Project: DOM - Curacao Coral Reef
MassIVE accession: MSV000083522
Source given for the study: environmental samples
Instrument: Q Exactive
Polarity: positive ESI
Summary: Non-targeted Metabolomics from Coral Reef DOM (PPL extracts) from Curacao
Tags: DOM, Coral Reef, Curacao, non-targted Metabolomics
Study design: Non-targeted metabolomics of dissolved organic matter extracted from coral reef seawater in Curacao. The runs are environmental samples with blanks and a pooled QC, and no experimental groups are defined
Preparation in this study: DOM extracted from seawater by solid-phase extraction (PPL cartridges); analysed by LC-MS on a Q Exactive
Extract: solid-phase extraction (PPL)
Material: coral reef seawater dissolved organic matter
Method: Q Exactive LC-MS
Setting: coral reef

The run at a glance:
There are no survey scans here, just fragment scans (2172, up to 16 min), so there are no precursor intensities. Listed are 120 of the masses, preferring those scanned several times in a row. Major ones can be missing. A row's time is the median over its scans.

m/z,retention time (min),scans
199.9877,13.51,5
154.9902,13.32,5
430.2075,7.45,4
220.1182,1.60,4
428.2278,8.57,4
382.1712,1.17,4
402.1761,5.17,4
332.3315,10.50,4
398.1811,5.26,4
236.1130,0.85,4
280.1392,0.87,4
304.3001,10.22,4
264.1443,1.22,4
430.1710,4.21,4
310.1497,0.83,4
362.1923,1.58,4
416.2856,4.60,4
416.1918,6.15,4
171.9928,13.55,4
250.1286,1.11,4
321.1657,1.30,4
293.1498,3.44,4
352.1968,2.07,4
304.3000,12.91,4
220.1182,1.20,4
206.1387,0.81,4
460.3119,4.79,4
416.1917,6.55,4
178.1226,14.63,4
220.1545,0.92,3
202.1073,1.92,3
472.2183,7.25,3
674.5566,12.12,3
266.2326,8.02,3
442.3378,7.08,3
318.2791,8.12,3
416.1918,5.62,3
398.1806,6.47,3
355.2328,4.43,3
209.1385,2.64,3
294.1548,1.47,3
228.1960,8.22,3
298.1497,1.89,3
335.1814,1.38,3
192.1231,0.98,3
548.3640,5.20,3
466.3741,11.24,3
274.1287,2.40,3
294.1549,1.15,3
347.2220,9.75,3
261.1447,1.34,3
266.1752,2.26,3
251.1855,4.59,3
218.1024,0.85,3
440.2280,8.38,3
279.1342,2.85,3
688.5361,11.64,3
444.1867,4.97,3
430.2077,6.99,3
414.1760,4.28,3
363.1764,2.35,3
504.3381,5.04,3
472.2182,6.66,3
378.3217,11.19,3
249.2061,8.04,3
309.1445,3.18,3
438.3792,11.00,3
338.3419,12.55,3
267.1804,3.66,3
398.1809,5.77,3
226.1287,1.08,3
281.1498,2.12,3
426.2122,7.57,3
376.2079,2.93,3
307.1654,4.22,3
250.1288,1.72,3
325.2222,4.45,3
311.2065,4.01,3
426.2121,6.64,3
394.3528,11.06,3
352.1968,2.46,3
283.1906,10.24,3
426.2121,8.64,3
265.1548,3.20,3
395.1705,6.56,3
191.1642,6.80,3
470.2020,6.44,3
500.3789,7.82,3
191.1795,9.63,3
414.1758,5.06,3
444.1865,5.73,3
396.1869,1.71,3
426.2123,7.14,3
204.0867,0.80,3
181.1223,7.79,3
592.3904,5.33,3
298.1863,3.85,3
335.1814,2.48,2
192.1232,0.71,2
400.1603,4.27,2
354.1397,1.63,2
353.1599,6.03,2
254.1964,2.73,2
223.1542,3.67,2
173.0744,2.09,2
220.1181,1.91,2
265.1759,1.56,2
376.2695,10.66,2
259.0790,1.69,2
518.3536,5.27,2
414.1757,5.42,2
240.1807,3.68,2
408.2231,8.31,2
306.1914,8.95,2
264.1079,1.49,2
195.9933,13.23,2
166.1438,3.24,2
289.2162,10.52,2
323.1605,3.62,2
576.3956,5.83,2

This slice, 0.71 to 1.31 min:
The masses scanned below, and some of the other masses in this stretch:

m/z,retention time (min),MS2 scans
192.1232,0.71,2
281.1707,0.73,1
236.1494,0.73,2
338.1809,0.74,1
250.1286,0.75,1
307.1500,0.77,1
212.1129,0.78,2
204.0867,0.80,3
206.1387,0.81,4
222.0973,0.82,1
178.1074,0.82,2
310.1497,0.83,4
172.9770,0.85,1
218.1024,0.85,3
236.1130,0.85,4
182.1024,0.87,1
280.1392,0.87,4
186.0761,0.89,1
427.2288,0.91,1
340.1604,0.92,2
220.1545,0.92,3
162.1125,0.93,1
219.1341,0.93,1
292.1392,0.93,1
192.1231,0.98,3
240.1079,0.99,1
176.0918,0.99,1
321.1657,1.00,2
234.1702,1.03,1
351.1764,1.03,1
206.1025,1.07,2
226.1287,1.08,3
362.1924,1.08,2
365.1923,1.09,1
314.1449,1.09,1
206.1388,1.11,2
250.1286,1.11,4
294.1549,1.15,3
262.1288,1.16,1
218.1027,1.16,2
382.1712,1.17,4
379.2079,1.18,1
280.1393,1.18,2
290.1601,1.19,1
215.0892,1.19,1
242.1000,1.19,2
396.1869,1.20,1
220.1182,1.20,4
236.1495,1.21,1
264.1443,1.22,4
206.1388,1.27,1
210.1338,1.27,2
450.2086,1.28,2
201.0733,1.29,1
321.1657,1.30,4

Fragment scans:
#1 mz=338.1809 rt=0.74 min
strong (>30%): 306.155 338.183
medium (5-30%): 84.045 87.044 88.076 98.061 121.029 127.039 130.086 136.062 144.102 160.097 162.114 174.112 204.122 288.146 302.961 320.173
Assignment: Ranked ion formulas (unconfirmed): C14H28NO8+ 0.88. The first would be C14H27NO8 as [M+H]+. Assuming C14H28NO8+: assigned ions: 306.155 C13H24NO7+, 204.122 C9H18NO4+, 174.112 C8H16NO3+, 160.097 C7H14NO3+, 144.102 C7H14NO2+, 130.086 C6H12NO2+, 127.039 C6H7O3+, 121.029 C7H5O2+, 98.061 C5H8NO+, 88.076 C4H10NO+, 87.044 C4H7O2+, 84.045 C4H6NO+. Mass differences fit CH4O to 306.155.

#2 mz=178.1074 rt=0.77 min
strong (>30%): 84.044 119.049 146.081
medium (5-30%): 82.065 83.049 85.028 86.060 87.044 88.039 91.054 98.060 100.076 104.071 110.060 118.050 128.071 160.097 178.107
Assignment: C7H16NO4+; most likely C7H15NO4 as [M+H]+. No structure assigned. Estimated probability 0.89. Likely class: Organooxygen compounds.
Peak formulas, by exact mass: 82.065 C5H8N+; 83.049 C5H7O+; 84.044 C4H6NO+; 85.028 C4H5O2+; 86.060 C4H8NO+ loss of C3H8O3; 87.044 C4H7O2+ loss of C3H9NO2; 88.039 C3H6NO2+ loss of C4H10O2; 98.060 C5H8NO+; 100.076 C5H10NO+ loss of C2H6O3; 104.071 C4H10NO2+ loss of C3H6O2; 110.060 C6H8NO+; 118.050 C4H8NO3+ loss of C3H8O; 128.071 C6H10NO2+; 146.081 C6H12NO3+ loss of CH4O; 160.097 C7H14NO3+ loss of H2O; 178.107 C7H16NO4+ precursor

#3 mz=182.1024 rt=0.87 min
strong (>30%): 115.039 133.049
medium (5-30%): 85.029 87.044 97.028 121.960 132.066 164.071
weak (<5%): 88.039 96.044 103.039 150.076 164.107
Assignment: C6H16NO5+; most likely C6H12O5 as [M+NH4]+. No structure assigned. Estimated probability 0.97. Likely class: Organooxygen compounds.
Peak formulas, by exact mass: 85.029 C4H5O2+; 87.044 C4H7O2+; 97.028 C5H5O2+; 103.039 C4H7O3+; 115.039 C5H7O3+; 133.049 C5H9O4+; 150.076 C5H12NO4+ loss of CH4O
Ranked candidates for C6H12O5 [M+NH4]+: 23% Methyl alpha-arabinofuranoside, COC1OC(CO)C(O)C1O; 21% COC1OCC(O)C(O)C1O; 3% 2-(hydroxymethyl)-2-methoxyoxolane-3,4-diol, COC1(CO)OCC(O)C1O; 3% 4-(hydroxymethyl)-2-methoxyoxolane-3,4-diol, COC1OCC(O)(CO)C1O (in silico); 50% none of these

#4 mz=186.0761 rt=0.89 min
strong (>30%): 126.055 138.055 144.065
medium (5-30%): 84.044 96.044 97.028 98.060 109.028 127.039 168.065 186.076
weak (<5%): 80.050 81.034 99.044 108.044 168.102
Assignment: The ion is C8H12NO4+. Estimated probability 1.00. Likely class: Organooxygen compounds. May be an in-source fragment.
Peak formulas, by exact mass: 80.050 C5H6N+; 81.034 C5H5O+; 84.044 C4H6NO+; 96.044 C5H6NO+ loss of C3H6O3; 97.028 C5H5O2+ loss of C3H7NO2; 98.060 C5H8NO+ loss of C3H4O3; 108.044 C6H6NO+ loss of C2H6O3; 109.028 C6H5O2+ loss of C2H7NO2; 126.055 C6H8NO2+ loss of C2H4O2; 127.039 C6H7O3+ loss of C2H5NO; 138.055 C7H8NO2+ loss of CH4O2; 144.065 C6H10NO3+ loss of C2H2O; 168.065 C8H10NO3+ loss of H2O; 186.076 C8H12NO4+ precursor

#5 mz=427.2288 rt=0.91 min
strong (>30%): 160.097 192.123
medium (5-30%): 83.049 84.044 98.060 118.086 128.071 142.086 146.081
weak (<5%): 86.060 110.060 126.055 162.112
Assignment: Ranked ion formulas (unconfirmed): C17H35N2O10+ 0.45. Fragments with one fitting formula: 160.097 C7H14NO3+, 146.081 C6H12NO3+, 142.086 C7H12NO2+, 128.071 C6H10NO2+, 118.086 C5H12NO2+, 98.060 C5H8NO+, 84.044 C4H6NO+, 83.049 C5H7O+. Often a marker: 84.044 (glutamate or glutamine fragment); isomers are possible.

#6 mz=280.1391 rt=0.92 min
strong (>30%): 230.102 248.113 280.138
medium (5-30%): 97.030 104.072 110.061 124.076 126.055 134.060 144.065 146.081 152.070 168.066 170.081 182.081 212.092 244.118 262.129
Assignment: C11H22NO7+; most likely C11H21NO7 as [M+H]+. No structure assigned. Estimated probability 0.97. Likely class: Organooxygen compounds.
Peak formulas, by exact mass: 124.076 C7H10NO+; 126.055 C6H8NO2+; 134.060 C8H8NO+; 144.065 C6H10NO3+; 146.081 C6H12NO3+; 152.070 C8H10NO2+; 168.066 C8H10NO3+; 170.081 C8H12NO3+; 182.081 C9H12NO3+; 212.092 C10H14NO4+; 230.102 C10H16NO5+; 244.118 C11H18NO5+ loss of 2 H2O; 248.113 C10H18NO6+ loss of CH4O; 262.129 C11H20NO6+ loss of H2O; 280.138 C11H22NO7+ precursor

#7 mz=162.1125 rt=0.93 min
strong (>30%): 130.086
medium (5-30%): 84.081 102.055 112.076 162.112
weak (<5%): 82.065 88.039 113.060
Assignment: The ion is C7H16NO3+. Estimated probability 1.00.
Peak formulas, by exact mass: 82.065 C5H8N+; 84.081 C5H10N+ loss of C2H6O3; 102.055 C4H8NO2+ loss of C3H8O; 112.076 C6H10NO+; 113.060 C6H9O2+; 130.086 C6H12NO2+ loss of CH4O; 162.112 C7H16NO3+ precursor

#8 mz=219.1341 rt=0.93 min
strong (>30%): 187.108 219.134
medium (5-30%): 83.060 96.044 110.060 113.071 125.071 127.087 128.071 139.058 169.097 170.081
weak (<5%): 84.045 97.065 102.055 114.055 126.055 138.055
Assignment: The ion is C9H19N2O4+. Estimated probability 1.00.
Peak formulas, by exact mass: 83.060 C4H7N2+; 84.045 C4H6NO+; 96.044 C5H6NO+; 97.065 C6H9O+; 102.055 C4H8NO2+; 110.060 C6H8NO+; 113.071 C5H9N2O+; 114.055 C5H8NO2+; 125.071 C6H9N2O+; 126.055 C6H8NO2+; 127.087 C6H11N2O+ loss of C3H8O3; 128.071 C6H10NO2+ loss of C3H9NO2; 169.097 C8H13N2O2+; 170.081 C8H12NO3+; 187.108 C8H15N2O3+ loss of CH4O; 219.134 C9H19N2O4+ precursor

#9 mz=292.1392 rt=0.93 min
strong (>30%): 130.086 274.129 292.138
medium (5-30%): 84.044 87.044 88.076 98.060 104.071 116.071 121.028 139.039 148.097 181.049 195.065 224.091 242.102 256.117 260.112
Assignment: The ion is C12H22NO7+. Estimated probability 0.99.
Peak formulas, by exact mass: 84.044 C4H6NO+; 87.044 C4H7O2+; 88.076 C4H10NO+; 98.060 C5H8NO+; 104.071 C4H10NO2+; 116.071 C5H10NO2+; 121.028 C7H5O2+; 130.086 C6H12NO2+; 139.039 C7H7O3+; 148.097 C6H14NO3+; 181.049 C9H9O4+; 195.065 C10H11O4+; 224.091 C11H14NO4+; 242.102 C11H16NO5+; 256.117 C12H18NO5+ loss of 2 H2O; 260.112 C11H18NO6+ loss of CH4O; 274.129 C12H20NO6+ loss of H2O; 292.138 C12H22NO7+ precursor

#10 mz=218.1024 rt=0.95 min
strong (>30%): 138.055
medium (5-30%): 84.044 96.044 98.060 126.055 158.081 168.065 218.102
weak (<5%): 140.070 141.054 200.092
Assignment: [M+H-H2O]+ of C9H17NO6; a weak lead is COC1C(CO)OC(O)C(NC(C)=O)C1O or something close to it. Estimated probability 0.50. Likely class: Organooxygen compounds.
Peak formulas, by exact mass: 84.044 C4H6NO+; 96.044 C5H6NO+; 98.060 C5H8NO+; 126.055 C6H8NO2+ loss of C3H8O3; 138.055 C7H8NO2+; 158.081 C7H12NO3+ loss of C2H4O2; 168.065 C8H10NO3+; 218.102 C9H16NO5+ precursor
Ranked candidates for C9H17NO6 [M+H-H2O]+: 16% COC1C(CO)OC(O)C(NC(C)=O)C1O; 16% COC1C(O)C(CO)OC(O)C1NC(C)=O; 9% COCC1OC(O)C(NC(C)=O)C(O)C1O; 7% Methyl 2-acetamido-2-deoxy-glucopyranoside, COC1OC(CO)C(O)C(O)C1NC(C)=O; 52% none of these

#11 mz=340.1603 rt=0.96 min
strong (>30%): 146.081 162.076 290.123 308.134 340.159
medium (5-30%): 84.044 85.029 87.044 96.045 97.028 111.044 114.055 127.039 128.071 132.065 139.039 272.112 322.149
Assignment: The ion is C13H26NO9+. Estimated probability 0.99.
Peak formulas, by exact mass: 84.044 C4H6NO+; 85.029 C4H5O2+; 87.044 C4H7O2+; 96.045 C5H6NO+; 97.028 C5H5O2+; 111.044 C6H7O2+; 114.055 C5H8NO2+; 127.039 C6H7O3+; 128.071 C6H10NO2+; 132.065 C5H10NO3+; 139.039 C7H7O3+; 146.081 C6H12NO3+; 162.076 C6H12NO4+; 272.112 C12H18NO6+; 290.123 C12H20NO7+; 308.134 C12H22NO8+ loss of CH4O; 322.149 C13H24NO8+ loss of H2O; 340.159 C13H26NO9+ precursor

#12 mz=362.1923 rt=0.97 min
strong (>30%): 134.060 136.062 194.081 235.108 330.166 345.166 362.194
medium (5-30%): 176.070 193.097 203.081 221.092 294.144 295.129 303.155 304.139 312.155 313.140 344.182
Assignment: C15H28N3O7+; most likely C15H27N3O7 as [M+H]+. No structure assigned. This scan alone may not settle the call. Estimated probability 0.75.
Peak formulas, by exact mass: 134.060 C8H8NO+; 176.070 C10H10NO2+; 193.097 C10H13N2O2+; 194.081 C10H12NO3+; 235.108 C12H15N2O3+; 294.144 C14H20N3O4+; 295.129 C14H19N2O5+; 303.155 C13H23N2O6+ loss of C2H5NO; 304.139 C13H22NO7+ loss of C2H6N2; 312.155 C14H22N3O5+; 313.140 C14H21N2O6+; 330.166 C14H24N3O6+ loss of CH4O; 344.182 C15H26N3O6+ loss of H2O; 345.166 C15H25N2O7+ loss of NH3; 362.194 C15H28N3O7+ precursor

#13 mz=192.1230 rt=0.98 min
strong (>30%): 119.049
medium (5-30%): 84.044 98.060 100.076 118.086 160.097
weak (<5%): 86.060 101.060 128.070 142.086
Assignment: C8H18NO4+; most likely C8H17NO4 as [M+H]+. No structure assigned.

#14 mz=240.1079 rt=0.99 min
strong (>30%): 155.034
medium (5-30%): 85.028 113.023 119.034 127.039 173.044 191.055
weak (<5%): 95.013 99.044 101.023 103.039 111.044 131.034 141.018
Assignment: C8H18NO7+; most likely C8H14O7 as [M+NH4]+. No structure assigned. Estimated probability 0.99.
Peak formulas, by exact mass: 85.028 C4H5O2+; 99.044 C5H7O2+; 113.023 C5H5O3+; 119.034 C4H7O4+; 127.039 C6H7O3+; 141.018 C6H5O4+; 155.034 C7H7O4+; 173.044 C7H9O5+; 191.055 C7H11O6+

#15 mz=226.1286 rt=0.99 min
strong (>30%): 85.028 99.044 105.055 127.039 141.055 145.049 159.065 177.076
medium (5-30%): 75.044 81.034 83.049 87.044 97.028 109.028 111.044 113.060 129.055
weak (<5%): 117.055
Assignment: C8H20NO6+; most likely C8H16O6 as [M+NH4]+. No structure assigned. Estimated probability 1.00. Likely class: Organooxygen compounds.
Peak formulas, by exact mass: 75.044 C3H7O2+; 81.034 C5H5O+; 83.049 C5H7O+; 85.028 C4H5O2+; 87.044 C4H7O2+; 97.028 C5H5O2+; 99.044 C5H7O2+; 105.055 C4H9O3+; 109.028 C6H5O2+; 111.044 C6H7O2+; 113.060 C6H9O2+; 127.039 C6H7O3+; 129.055 C6H9O3+; 141.055 C7H9O3+; 145.049 C6H9O4+; 159.065 C7H11O4+; 177.076 C7H13O5+

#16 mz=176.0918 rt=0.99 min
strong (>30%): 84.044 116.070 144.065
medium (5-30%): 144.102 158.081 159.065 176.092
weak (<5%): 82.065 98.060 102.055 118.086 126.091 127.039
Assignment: [M+H]+ of C7H13NO4; best candidate, uncertain: dimethyl 2-aminopentanedioate, COC(=O)CCC(N)C(=O)OC. Estimated probability 0.70. Likely class: Carboxylic acids and derivatives.
Peak formulas, by exact mass: 84.044 C4H6NO+ loss of C3H8O3; 98.060 C5H8NO+ loss of C2H6O3; 102.055 C4H8NO2+ loss of C3H6O2; 116.070 C5H10NO2+ loss of C2H4O2; 144.065 C6H10NO3+ loss of CH4O; 158.081 C7H12NO3+ loss of H2O; 159.065 C7H11O4+ loss of NH3; 176.092 C7H14NO4+ precursor
Ranked candidates for C7H13NO4 [M+H]+: 70% dimethyl 2-aminopentanedioate, COC(=O)CCC(N)C(=O)OC; 30% none of these

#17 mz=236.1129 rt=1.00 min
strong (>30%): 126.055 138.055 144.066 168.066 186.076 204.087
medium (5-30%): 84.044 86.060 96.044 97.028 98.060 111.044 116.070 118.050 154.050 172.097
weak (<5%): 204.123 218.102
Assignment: Appears at about the same time as scan 10, and the two masses fit one molecule, C9H17NO6, as [M+H-H2O]+ there and [M+H]+ here. Going by this scan only: Likely Methyl 2-acetamido-2-deoxy-glucopyranoside, COC1OC(CO)C(O)C(O)C1NC(C)=O or a close isomer (C9H17NO6, [M+H]+). Estimated probability 0.76. Likely class: Organooxygen compounds.
Peak formulas, by exact mass: 84.044 C4H6NO+; 86.060 C4H8NO+; 96.044 C5H6NO+; 97.028 C5H5O2+; 98.060 C5H8NO+; 111.044 C6H7O2+; 116.070 C5H10NO2+; 118.050 C4H8NO3+; 126.055 C6H8NO2+; 138.055 C7H8NO2+; 144.066 C6H10NO3+ loss of C3H8O3; 154.050 C7H8NO3+; 168.066 C8H10NO3+; 172.097 C8H14NO3+ loss of CH2O2 + H2O; 186.076 C8H12NO4+; 204.087 C8H14NO5+ loss of CH4O; 218.102 C9H16NO5+ loss of H2O

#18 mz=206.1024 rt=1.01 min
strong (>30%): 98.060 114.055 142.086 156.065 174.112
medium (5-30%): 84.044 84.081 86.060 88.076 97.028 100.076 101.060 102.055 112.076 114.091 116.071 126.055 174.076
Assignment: C8H16NO5+; most likely C8H15NO5 as [M+H]+. No structure assigned. Estimated probability 0.96.
Peak formulas, by exact mass: 84.044 C4H6NO+; 84.081 C5H10N+; 86.060 C4H8NO+; 88.076 C4H10NO+; 97.028 C5H5O2+; 98.060 C5H8NO+; 100.076 C5H10NO+; 101.060 C5H9O2+; 102.055 C4H8NO2+; 112.076 C6H10NO+ loss of C2H6O4; 114.055 C5H8NO2+ loss of C3H8O3; 114.091 C6H12NO+ loss of C2H4O4; 116.071 C5H10NO2+ loss of C3H6O3; 126.055 C6H8NO2+; 142.086 C7H12NO2+ loss of CH2O2 + H2O; 156.065 C7H10NO3+; 174.076 C7H12NO4+ loss of CH4O

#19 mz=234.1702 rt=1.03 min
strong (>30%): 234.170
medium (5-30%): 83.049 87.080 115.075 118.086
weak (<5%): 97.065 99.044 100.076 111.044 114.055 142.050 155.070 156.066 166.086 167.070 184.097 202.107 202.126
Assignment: Best ion formula, uncertain: C11H24NO4+. Estimated probability 0.75.
Peak formulas, by exact mass: 83.049 C5H7O+; 87.080 C5H11O+; 97.065 C6H9O+; 99.044 C5H7O2+; 100.076 C5H10NO+; 111.044 C6H7O2+; 114.055 C5H8NO2+; 115.075 C6H11O2+; 118.086 C5H12NO2+; 234.170 C11H24NO4+ precursor

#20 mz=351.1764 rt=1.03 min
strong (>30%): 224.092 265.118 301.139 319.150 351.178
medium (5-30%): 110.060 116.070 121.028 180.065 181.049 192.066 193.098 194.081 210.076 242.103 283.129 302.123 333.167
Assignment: C14H27N2O8+; most likely C7H13NO4 as [2M+H]+. No structure assigned. Another ion of the same compound would help confirm this. Estimated probability 0.74.
Peak formulas, by exact mass: 110.060 C6H8NO+; 116.070 C5H10NO2+; 121.028 C7H5O2+; 180.065 C9H10NO3+; 181.049 C9H9O4+; 192.066 C10H10NO3+; 193.098 C10H13N2O2+; 224.092 C11H14NO4+; 242.103 C11H16NO5+; 265.118 C13H17N2O4+; 283.129 C13H19N2O5+; 301.139 C13H21N2O6+; 302.123 C13H20NO7+; 319.150 C13H23N2O7+ loss of CH4O; 351.178 C14H27N2O8+ precursor

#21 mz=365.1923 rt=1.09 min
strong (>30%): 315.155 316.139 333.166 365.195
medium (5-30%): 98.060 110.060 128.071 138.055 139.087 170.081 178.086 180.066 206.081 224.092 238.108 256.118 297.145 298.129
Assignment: Best ion formula, uncertain: C15H29N2O8+. Estimated probability 0.64.
Peak formulas, by exact mass: 98.060 C5H8NO+; 110.060 C6H8NO+; 128.071 C6H10NO2+; 138.055 C7H8NO2+; 139.087 C7H11N2O+; 170.081 C8H12NO3+; 178.086 C10H12NO2+; 180.066 C9H10NO3+; 238.108 C12H16NO4+; 256.118 C12H18NO5+; 297.145 C14H21N2O5+; 298.129 C14H20NO6+; 315.155 C14H23N2O6+; 316.139 C14H22NO7+; 333.166 C14H25N2O7+ loss of CH4O; 365.195 C15H29N2O8+ precursor

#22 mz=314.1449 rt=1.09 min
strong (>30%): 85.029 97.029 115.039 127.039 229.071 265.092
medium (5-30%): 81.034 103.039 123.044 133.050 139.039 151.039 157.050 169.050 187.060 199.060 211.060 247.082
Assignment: [M+NH4]+ of C11H20O9; a weak lead is COC(=O)C1(OC)CC(O)C(O)C(C(O)C(O)CO)O1 or something close to it. Estimated probability 0.50. Likely class: Organooxygen compounds.
Peak formulas, by exact mass: 81.034 C5H5O+; 85.029 C4H5O2+; 97.029 C5H5O2+; 103.039 C4H7O3+; 115.039 C5H7O3+; 123.044 C7H7O2+; 127.039 C6H7O3+; 133.050 C5H9O4+; 139.039 C7H7O3+; 151.039 C8H7O3+; 157.050 C7H9O4+; 169.050 C8H9O4+; 187.060 C8H11O5+; 199.060 C9H11O5+; 211.060 C10H11O5+; 229.071 C10H13O6+; 247.082 C10H15O7+; 265.092 C10H17O8+
Ranked candidates for C11H20O9 [M+NH4]+: 20% COC(=O)C1(OC)CC(O)C(O)C(C(O)C(O)CO)O1; 80% none of these

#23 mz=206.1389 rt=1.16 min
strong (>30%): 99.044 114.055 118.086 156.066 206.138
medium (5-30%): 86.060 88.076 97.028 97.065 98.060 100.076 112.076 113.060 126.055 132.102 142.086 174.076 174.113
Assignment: The ion is C9H20NO4+. Estimated probability 0.94.
Peak formulas, by exact mass: 86.060 C4H8NO+; 88.076 C4H10NO+; 97.028 C5H5O2+; 97.065 C6H9O+; 98.060 C5H8NO+; 99.044 C5H7O2+; 100.076 C5H10NO+; 112.076 C6H10NO+; 113.060 C6H9O2+; 118.086 C5H12NO2+ loss of C4H8O2; 126.055 C6H8NO2+; 132.102 C6H14NO2+ loss of C3H6O2; 142.086 C7H12NO2+; 174.113 C8H16NO3+ loss of CH4O; 206.138 C9H20NO4+ precursor

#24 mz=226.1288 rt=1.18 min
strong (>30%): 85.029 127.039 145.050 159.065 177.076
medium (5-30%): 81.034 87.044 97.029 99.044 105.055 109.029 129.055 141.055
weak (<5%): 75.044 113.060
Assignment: C8H20NO6+; most likely C8H16O6 as [M+NH4]+. No structure assigned. Estimated probability 1.00. Likely class: Organooxygen compounds.
Peak formulas, by exact mass: 75.044 C3H7O2+; 81.034 C5H5O+; 85.029 C4H5O2+; 87.044 C4H7O2+; 97.029 C5H5O2+; 99.044 C5H7O2+; 105.055 C4H9O3+; 109.029 C6H5O2+; 113.060 C6H9O2+; 127.039 C6H7O3+; 129.055 C6H9O3+; 141.055 C7H9O3+; 145.050 C6H9O4+; 159.065 C7H11O4+; 177.076 C7H13O5+

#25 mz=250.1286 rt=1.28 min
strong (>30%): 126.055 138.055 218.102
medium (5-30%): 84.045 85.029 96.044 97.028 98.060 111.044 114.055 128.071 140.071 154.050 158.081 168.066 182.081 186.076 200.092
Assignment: [M+H]+ of C10H19NO6; a weak lead is COC1OC(CO)C(OC)C(O)C1NC(C)=O or something close to it. Estimated probability 0.50. Likely class: Organooxygen compounds.
Peak formulas, by exact mass: 84.045 C4H6NO+; 85.029 C4H5O2+; 96.044 C5H6NO+; 97.028 C5H5O2+; 98.060 C5H8NO+; 111.044 C6H7O2+; 114.055 C5H8NO2+; 126.055 C6H8NO2+; 128.071 C6H10NO2+; 138.055 C7H8NO2+; 140.071 C7H10NO2+; 154.050 C7H8NO3+; 158.081 C7H12NO3+ loss of C3H8O3; 168.066 C8H10NO3+; 182.081 C9H12NO3+; 186.076 C8H12NO4+; 200.092 C9H14NO4+; 218.102 C9H16NO5+ loss of CH4O

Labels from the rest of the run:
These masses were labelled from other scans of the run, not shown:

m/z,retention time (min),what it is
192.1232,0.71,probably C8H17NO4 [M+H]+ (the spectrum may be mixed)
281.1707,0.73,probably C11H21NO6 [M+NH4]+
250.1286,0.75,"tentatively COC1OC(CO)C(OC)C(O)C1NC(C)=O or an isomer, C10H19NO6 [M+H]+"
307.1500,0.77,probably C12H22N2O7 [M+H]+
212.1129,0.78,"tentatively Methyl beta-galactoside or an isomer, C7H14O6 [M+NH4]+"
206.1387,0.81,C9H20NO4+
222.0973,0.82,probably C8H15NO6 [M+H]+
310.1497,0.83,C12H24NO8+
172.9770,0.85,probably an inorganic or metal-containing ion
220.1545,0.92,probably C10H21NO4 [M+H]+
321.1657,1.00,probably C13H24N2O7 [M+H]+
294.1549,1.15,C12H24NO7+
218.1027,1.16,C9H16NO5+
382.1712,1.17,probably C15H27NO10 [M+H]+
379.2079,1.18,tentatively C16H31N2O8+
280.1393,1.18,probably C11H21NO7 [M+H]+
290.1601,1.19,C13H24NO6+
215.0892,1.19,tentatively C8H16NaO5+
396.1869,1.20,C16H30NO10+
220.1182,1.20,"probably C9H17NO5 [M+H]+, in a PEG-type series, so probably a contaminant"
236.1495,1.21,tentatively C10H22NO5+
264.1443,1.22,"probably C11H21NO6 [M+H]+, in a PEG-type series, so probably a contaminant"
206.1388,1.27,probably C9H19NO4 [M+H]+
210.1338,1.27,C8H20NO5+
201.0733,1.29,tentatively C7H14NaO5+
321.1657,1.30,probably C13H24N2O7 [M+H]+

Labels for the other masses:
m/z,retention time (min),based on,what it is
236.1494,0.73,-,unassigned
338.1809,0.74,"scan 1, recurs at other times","unassigned (perhaps background, or a peak's tail)"
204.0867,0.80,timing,probably [M+H-H2O]+ of the molecule that gives 222.0973 (C8H15NO6)
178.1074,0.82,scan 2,probably C7H15NO4 [M+H]+
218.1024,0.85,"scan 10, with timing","tentatively COC1C(CO)OC(O)C(NC(C)=O)C1O or an isomer, C9H17NO6 [M+H-H2O]+, though it may just be [M+H-H2O]+ of the molecule that gives 236.1130 (likely Methyl 2-acetamido-2-deoxy-glucopyranoside or an isomer)"
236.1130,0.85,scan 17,"likely Methyl 2-acetamido-2-deoxy-glucopyranoside or an isomer, C9H17NO6 [M+H]+"
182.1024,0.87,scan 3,probably C6H12O5 [M+NH4]+
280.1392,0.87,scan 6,probably C11H21NO7 [M+H]+
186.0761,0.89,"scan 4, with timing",probably [M+H-2H2O]+ of the molecule that gives 222.0973 (C8H15NO6)
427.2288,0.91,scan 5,unassigned
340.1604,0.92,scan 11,C13H26NO9+
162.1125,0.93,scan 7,C7H16NO3+
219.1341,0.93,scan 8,C9H19N2O4+
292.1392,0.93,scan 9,C12H22NO7+
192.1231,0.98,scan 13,probably C8H17NO4 [M+H]+
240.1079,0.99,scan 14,probably C8H14O7 [M+NH4]+
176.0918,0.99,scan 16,"tentatively dimethyl 2-aminopentanedioate, C7H13NO4 [M+H]+, though it lies in a PEG-type series"
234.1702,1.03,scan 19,tentatively C11H24NO4+
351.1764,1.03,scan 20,probably C7H13NO4 [2M+H]+
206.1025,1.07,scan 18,probably C8H15NO5 [M+H]+
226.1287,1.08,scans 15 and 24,probably C8H16O6 [M+NH4]+
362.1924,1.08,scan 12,probably C15H27N3O7 [M+H]+
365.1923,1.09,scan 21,tentatively C15H29N2O8+
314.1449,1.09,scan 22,"tentatively COC(=O)C1(OC)CC(O)C(O)C(C(O)C(O)CO)O1 or an isomer, C11H20O9 [M+NH4]+"
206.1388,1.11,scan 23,C9H20NO4+
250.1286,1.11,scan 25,"tentatively COC1OC(CO)C(OC)C(O)C1NC(C)=O or an isomer, C10H19NO6 [M+H]+"
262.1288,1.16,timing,probably [M+H-H2O]+ of the molecule that gives 280.1393 (C11H21NO7)
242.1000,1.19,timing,"probably [M+Na]+ of the molecule that gives 220.1182 (C9H17NO5), in a PEG-type series, so probably a contaminant"
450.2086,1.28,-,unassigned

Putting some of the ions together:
- At 0.82 min, 3 masses probably come from one molecule, C8H15NO6: 222.0973 [M+H]+, 204.0867 [M+H-H2O]+ and 186.0761 [M+H-2H2O]+.
- At 1.18 min, 2 masses probably come from one molecule, C11H21NO7: 280.1393 [M+H]+ and 262.1288 [M+H-H2O]+.
- At 1.20 min, 2 masses probably come from one molecule, C9H17NO5, in a PEG-type series, so probably a contaminant: 220.1182 [M+H]+ and 242.1000 [M+Na]+.